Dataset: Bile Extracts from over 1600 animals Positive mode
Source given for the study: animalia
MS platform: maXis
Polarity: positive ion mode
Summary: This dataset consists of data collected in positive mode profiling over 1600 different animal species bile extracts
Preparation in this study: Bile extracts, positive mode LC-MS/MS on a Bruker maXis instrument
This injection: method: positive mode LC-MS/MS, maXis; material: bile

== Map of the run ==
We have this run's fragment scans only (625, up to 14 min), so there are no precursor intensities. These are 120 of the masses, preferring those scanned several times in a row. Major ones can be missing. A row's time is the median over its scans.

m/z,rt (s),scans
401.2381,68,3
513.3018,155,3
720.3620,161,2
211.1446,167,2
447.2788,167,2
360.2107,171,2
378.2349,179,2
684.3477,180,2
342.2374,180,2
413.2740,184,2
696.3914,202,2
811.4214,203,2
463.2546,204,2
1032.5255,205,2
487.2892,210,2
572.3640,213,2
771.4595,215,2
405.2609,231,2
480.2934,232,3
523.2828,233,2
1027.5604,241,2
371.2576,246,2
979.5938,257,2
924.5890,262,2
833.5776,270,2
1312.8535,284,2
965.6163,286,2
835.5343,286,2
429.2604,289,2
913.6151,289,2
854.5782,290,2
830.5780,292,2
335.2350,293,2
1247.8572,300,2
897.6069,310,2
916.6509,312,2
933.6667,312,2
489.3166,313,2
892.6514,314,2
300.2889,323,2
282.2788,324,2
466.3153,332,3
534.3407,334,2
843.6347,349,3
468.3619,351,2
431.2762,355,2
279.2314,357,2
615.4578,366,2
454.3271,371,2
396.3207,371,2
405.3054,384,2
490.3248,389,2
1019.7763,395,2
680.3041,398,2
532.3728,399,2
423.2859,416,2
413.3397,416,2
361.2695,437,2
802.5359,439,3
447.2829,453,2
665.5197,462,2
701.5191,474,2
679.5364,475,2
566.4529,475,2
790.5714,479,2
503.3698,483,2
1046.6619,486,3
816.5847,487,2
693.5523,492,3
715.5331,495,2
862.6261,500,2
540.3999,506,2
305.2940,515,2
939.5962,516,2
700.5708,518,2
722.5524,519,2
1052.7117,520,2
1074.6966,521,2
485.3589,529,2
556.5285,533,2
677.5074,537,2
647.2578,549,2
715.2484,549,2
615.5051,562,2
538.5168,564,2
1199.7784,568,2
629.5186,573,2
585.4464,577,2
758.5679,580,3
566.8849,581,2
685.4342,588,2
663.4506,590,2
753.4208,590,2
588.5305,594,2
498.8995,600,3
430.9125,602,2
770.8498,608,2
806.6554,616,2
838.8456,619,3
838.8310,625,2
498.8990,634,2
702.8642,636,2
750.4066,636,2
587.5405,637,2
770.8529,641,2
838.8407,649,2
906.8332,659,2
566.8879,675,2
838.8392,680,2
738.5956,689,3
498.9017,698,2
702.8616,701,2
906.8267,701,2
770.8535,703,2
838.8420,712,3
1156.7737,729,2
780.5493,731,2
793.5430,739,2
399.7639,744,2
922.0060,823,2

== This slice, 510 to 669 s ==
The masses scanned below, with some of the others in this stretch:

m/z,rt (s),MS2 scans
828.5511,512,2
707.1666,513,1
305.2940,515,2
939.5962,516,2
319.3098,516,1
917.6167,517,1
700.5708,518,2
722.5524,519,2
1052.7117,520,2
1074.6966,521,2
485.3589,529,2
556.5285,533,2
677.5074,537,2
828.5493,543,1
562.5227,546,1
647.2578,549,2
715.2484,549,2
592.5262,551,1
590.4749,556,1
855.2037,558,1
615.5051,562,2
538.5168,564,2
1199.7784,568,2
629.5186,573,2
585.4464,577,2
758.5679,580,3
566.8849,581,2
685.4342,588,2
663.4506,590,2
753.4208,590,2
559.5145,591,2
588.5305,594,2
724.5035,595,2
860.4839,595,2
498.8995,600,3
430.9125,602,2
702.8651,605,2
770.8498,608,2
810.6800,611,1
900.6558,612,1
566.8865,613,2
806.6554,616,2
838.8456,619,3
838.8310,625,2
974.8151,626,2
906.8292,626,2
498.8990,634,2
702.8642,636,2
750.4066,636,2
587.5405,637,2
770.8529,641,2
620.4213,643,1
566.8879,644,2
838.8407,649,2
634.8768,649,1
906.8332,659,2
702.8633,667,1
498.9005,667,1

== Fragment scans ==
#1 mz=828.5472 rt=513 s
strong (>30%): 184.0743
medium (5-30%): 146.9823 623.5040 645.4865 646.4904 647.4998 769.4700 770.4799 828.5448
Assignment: Tentative composition C46H80NNaO8P+. Likely class: Glycerophospholipids.
Peak formulas, by exact mass:
m/z 146.9823 C2H5NaO4P+
m/z 770.4799 C42H70NNaO8P+ loss of C4H10
m/z 828.5448 C46H80NNaO8P+ (precursor)

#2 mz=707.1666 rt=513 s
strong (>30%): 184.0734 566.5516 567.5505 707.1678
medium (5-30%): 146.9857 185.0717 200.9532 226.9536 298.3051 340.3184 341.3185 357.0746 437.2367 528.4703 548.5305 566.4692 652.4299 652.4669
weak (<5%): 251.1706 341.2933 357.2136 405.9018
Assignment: Reads as siloxane background ion. A better scan would help confirm this.

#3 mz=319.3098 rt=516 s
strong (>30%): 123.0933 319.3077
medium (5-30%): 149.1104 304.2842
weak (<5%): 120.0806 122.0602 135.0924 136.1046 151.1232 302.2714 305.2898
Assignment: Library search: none. Ranked ion formulas (unconfirmed): C21H39N2+, score 0.24. Low-mass fragments fit 123.0933 C7H11N2+.

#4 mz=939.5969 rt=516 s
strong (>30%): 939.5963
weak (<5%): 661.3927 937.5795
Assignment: Tentative composition C51H88O13P+. A better scan would help confirm this.

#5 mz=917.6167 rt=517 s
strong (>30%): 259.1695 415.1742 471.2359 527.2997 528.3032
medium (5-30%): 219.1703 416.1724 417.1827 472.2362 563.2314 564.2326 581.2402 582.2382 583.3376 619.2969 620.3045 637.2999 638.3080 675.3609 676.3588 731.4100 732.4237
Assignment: [M+H]+ of C56H84O10; best candidate, uncertain: CC(C)(C)c1cc(CCC(=O)OCC(CO)(COC(=O)CCc2cc(C(C)(C)C)c(O)c(C(C)(C)C)c2)COC(=O)CCc2cc(C(C)(C)C)c(O)c(C(C)(C)C)c2)cc(C(C)(C)C)c1O. A better scan would help confirm this.
Chance of each structure for C56H84O10 [M+H]+:
67% CC(C)(C)c1cc(CCC(=O)OCC(CO)(COC(=O)CCc2cc(C(C)(C)C)c(O)c(C(C)(C)C)c2)COC(=O)CCc2cc(C(C)(C)C)c(O)c(C(C)(C)C)c2)cc(C(C)(C)C)c1O
33% something else
Peak formulas, by exact mass:
m/z 259.1695 C17H23O2+
m/z 417.1827 C30H25O2+
m/z 527.2997 C31H43O7+
m/z 563.2314 C32H35O9+
m/z 581.2402 C32H37O10+
m/z 583.3376 C38H47O5+
m/z 619.2969 C36H43O9+
m/z 637.2999 C36H45O10+
m/z 675.3609 C40H51O9+
m/z 731.4100 C44H59O9+

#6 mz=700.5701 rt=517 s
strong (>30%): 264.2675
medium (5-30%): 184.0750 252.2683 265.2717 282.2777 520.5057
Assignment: Level 3: HexCer 18:1;O2/16:0 | C40H77NO8 | [M+H]+. Double-bond positions are not determined.
Peak formulas, by exact mass:
m/z 252.2683 C17H34N+
m/z 264.2675 C18H34N+
m/z 282.2777 C18H36NO+
m/z 520.5057 C34H66NO2+

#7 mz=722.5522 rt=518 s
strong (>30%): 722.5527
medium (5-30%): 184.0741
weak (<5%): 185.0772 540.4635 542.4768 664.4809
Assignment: Appears at about the same time as scan 6, and the two masses fit one molecule, C40H77NO8, as [M+H]+ there and [M+Na]+ here. Going by this scan only: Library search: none. Ranked ion formulas (unconfirmed): C40H77NNaO8+, score 0.16.

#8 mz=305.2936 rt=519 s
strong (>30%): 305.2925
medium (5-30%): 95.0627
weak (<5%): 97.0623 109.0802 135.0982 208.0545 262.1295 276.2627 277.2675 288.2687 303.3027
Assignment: Tentative composition C20H37N2+. A better scan would help confirm this.

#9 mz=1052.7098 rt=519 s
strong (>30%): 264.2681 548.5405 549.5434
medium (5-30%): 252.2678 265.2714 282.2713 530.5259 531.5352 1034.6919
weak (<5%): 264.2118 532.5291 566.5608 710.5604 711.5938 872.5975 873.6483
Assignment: Ion C54H102NO18+, likely [M+H]+ of C54H101NO18; structure open. Much of the strong signal is not assigned to this ion.

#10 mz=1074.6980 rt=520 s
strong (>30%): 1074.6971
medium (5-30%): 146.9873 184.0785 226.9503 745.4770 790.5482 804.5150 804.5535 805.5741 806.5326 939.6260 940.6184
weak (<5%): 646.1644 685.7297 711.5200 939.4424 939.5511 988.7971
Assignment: Elutes with scan 9, and the two masses fit one molecule, C54H101NO18, as [M+H]+ there and [M+Na]+ here. So this ion is probably C54H101NNaO18+.
Peak formulas, by exact mass:
m/z 711.5200 C37H75O12+
m/z 1074.6971 C54H101NNaO18+ (precursor)

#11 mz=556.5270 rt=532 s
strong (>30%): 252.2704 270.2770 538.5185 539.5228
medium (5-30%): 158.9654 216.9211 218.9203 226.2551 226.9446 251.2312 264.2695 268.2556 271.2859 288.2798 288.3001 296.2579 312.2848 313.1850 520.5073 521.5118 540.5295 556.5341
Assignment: Ion C34H70NO4+, likely [M+H]+ of C34H69NO4; structure open.
Peak formulas, by exact mass:
m/z 226.2551 C15H32N+
m/z 252.2704 C17H34N+
m/z 264.2695 C18H34N+
m/z 270.2770 C17H36NO+
m/z 296.2579 C18H34NO2+
m/z 520.5073 C34H66NO2+ loss of 2 H2O
m/z 538.5185 C34H68NO3+ loss of H2O
m/z 556.5341 C34H70NO4+ (precursor)

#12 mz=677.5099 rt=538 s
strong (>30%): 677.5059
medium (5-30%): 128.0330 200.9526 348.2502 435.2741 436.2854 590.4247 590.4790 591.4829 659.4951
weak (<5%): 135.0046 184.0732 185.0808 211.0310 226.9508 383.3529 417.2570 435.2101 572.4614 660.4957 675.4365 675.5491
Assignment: Ion C37H70N2NaO7+, likely [M+Na]+ of C37H70N2O7; structure open. A better scan would help confirm this.
Chance of each structure for C37H70N2O7 [M+Na]+:
39% CC(C)CCCCCCCCCCCC(=O)OC(CCCCCCCCCCCC(C)C)CC(=O)NCC(=O)NC(CO)C(=O)O
6% NAGlySer 15:0/17:0, CCCCCCCCCCCCCCC(=O)OC(CCCCCCCC)CCCCCCCC(=O)NCC(=O)NC(CO)C(=O)O
4% CCCC(C)CCCCCCCCCC(CC(=O)NCC(=O)NC(CO)C(=O)O)OC(=O)CCCCCCCCCCCC(C)C
51% something else
Peak formulas, by exact mass:
m/z 348.2502 C19H35NNaO3+
m/z 383.3529 C24H47O3+
m/z 435.2741 C23H40NaO6+
m/z 572.4614 C34H63NNaO4+
m/z 659.4951 C37H68N2NaO6+ loss of H2O
m/z 677.5059 C37H70N2NaO7+ (precursor)

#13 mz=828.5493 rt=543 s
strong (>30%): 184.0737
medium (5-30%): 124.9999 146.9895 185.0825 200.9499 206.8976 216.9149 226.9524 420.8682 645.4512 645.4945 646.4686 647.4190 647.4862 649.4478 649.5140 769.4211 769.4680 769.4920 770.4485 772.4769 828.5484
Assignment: Ion C48H79NO8P+, likely [M+H]+ of C48H78NO8P; structure open.
Peak formulas, by exact mass:
m/z 124.9999 C2H6O4P+
m/z 184.0737 C5H15NO4P+
m/z 185.0825 C9H13O4+
m/z 769.4920 C45H70O8P+ loss of C3H9N
m/z 828.5484 C48H79NO8P+ (precursor)

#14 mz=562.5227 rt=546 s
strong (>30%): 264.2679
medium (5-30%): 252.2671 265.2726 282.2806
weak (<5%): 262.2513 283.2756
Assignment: A weak lead: Cer 36:3;O2, C36H67NO3, [M+H]+.
Peak formulas, by exact mass:
m/z 252.2671 C17H34N+
m/z 262.2513 C18H32N+
m/z 264.2679 C18H34N+
m/z 282.2806 C18H36NO+

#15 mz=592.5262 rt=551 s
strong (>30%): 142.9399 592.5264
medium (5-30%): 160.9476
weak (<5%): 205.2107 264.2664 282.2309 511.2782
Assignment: Tentative composition C37H70NO4+. A better scan would help confirm this. Much of the strong signal is not assigned to this ion.

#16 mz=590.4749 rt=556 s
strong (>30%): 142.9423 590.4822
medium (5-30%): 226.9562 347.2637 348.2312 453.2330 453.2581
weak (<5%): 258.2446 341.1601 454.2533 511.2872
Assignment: Ion formula C34H65NNaO5+; adduct and structure open. A better scan would help confirm this.

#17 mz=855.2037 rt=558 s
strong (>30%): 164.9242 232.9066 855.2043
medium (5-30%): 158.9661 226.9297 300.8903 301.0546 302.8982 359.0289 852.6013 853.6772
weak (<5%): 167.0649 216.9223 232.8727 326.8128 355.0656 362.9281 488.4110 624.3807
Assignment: Tentative composition C42H40NaO18+. A better scan would help confirm this.

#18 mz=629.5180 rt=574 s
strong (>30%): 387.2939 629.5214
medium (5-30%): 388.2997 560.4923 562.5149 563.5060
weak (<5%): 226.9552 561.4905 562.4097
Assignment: Tentative composition C38H70NaO5+. A better scan would help confirm this.

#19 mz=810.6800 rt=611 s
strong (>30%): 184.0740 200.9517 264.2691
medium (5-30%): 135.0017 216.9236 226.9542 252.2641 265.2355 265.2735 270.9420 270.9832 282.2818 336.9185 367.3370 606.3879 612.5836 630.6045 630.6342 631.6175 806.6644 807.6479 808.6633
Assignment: [M+H]+ of HexCer 18:1;O2/24:1, C48H91NO8 (rule-based lipid annotation).
Peak formulas, by exact mass:
m/z 264.2691 C18H34N+
m/z 282.2818 C18H36NO+
m/z 367.3370 C27H43+
m/z 631.6175 C46H79+

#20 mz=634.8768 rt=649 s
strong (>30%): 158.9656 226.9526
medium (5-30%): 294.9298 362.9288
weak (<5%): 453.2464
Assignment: Reads as salt cluster ion.

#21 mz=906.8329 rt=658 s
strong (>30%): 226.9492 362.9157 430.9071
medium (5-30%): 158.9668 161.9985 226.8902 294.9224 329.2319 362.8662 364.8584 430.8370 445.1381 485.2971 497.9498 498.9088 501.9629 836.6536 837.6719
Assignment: Probably not a sample metabolite as such: salt cluster ion, C13H13O26Na14+. A better scan would help confirm this.

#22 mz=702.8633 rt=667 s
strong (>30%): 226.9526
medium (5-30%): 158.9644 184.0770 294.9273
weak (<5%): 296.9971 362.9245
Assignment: Reads as salt cluster ion. A better scan would help confirm this.

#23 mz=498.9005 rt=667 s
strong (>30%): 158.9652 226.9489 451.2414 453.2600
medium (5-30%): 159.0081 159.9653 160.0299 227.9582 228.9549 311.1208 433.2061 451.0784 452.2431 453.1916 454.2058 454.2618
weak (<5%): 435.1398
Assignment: Reads as salt cluster ion. A better scan would help confirm this.

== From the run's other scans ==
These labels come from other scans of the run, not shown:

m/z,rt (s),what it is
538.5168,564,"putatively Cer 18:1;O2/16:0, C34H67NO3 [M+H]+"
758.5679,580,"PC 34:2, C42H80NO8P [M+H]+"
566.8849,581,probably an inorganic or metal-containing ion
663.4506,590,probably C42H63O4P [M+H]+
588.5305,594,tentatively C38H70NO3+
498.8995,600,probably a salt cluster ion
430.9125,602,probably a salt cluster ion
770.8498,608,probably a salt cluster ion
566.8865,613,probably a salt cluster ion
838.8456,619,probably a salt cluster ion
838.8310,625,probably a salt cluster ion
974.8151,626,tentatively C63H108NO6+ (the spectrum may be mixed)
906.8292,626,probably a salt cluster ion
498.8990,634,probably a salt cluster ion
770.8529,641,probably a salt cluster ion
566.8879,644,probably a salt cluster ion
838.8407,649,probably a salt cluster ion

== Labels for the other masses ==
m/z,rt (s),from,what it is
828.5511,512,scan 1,tentatively C46H80NNaO8P+
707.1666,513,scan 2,probably a siloxane background ion
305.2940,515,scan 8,tentatively C20H37N2+
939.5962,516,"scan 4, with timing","tentatively C51H88O13P+, though it may just be [M+Na]+ of the molecule that gives 917.6167 (C56H84O10), usually a lab contaminant"
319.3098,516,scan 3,no label
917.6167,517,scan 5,"tentatively CC(C)(C)c1cc(CCC(=O)OCC(CO)(COC(=O)CCc2cc(C(C)(C)C)c(O)c(C(C)(C)C)c2)COC(=O)CCc2cc(C(C)(C)C)c(O)c(C(C)(C)C)c2)cc(C(C)(C)C)c1O, C56H84O10 [M+H]+, usually a lab contaminant"
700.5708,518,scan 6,"HexCer 18:1;O2/16:0, C40H77NO8 [M+H]+"
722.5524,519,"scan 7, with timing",probably [M+Na]+ of the molecule that gives 700.5708 (HexCer 18:1;O2/16:0)
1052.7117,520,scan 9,probably C54H101NO18 [M+H]+ (the spectrum may be mixed)
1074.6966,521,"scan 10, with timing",probably [M+Na]+ of the molecule that gives 1052.7117 (C54H101NO18)
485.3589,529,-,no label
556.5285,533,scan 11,probably C34H69NO4 [M+H]+
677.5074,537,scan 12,probably C37H70N2O7 [M+Na]+
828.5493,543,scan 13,probably C48H78NO8P [M+H]+
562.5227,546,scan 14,"tentatively Cer 36:3;O2, C36H67NO3 [M+H]+"
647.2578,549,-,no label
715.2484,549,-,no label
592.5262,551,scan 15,tentatively C37H70NO4+ (the spectrum may be mixed)
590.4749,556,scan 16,probably C34H65NNaO5+
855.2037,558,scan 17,tentatively C42H40NaO18+
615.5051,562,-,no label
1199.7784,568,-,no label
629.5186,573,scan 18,tentatively C38H70NaO5+
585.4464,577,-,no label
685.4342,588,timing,probably [M+Na]+ of the molecule that gives 663.4506 (C42H63O4P)
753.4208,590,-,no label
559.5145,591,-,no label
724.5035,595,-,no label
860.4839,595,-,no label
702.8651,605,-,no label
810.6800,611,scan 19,"HexCer 18:1;O2/24:1, C48H91NO8 [M+H]+"
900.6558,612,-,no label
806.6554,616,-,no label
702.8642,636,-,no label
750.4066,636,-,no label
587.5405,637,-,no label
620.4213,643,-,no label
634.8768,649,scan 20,probably a salt cluster ion
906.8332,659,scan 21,probably a salt cluster ion
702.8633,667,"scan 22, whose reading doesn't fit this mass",no label
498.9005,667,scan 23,probably a salt cluster ion

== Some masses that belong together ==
- At 518 s, 2 masses probably come from one molecule, HexCer 18:1;O2/16:0 (C40H77NO8): 700.5708 [M+H]+ and 722.5524 [M+Na]+.
- At 520 s, 2 masses probably come from one molecule, C54H101NO18: 1052.7117 [M+H]+ and 1074.6966 [M+Na]+.
- At 590 s, 2 masses probably come from one molecule, C42H63O4P: 663.4506 [M+H]+ and 685.4342 [M+Na]+.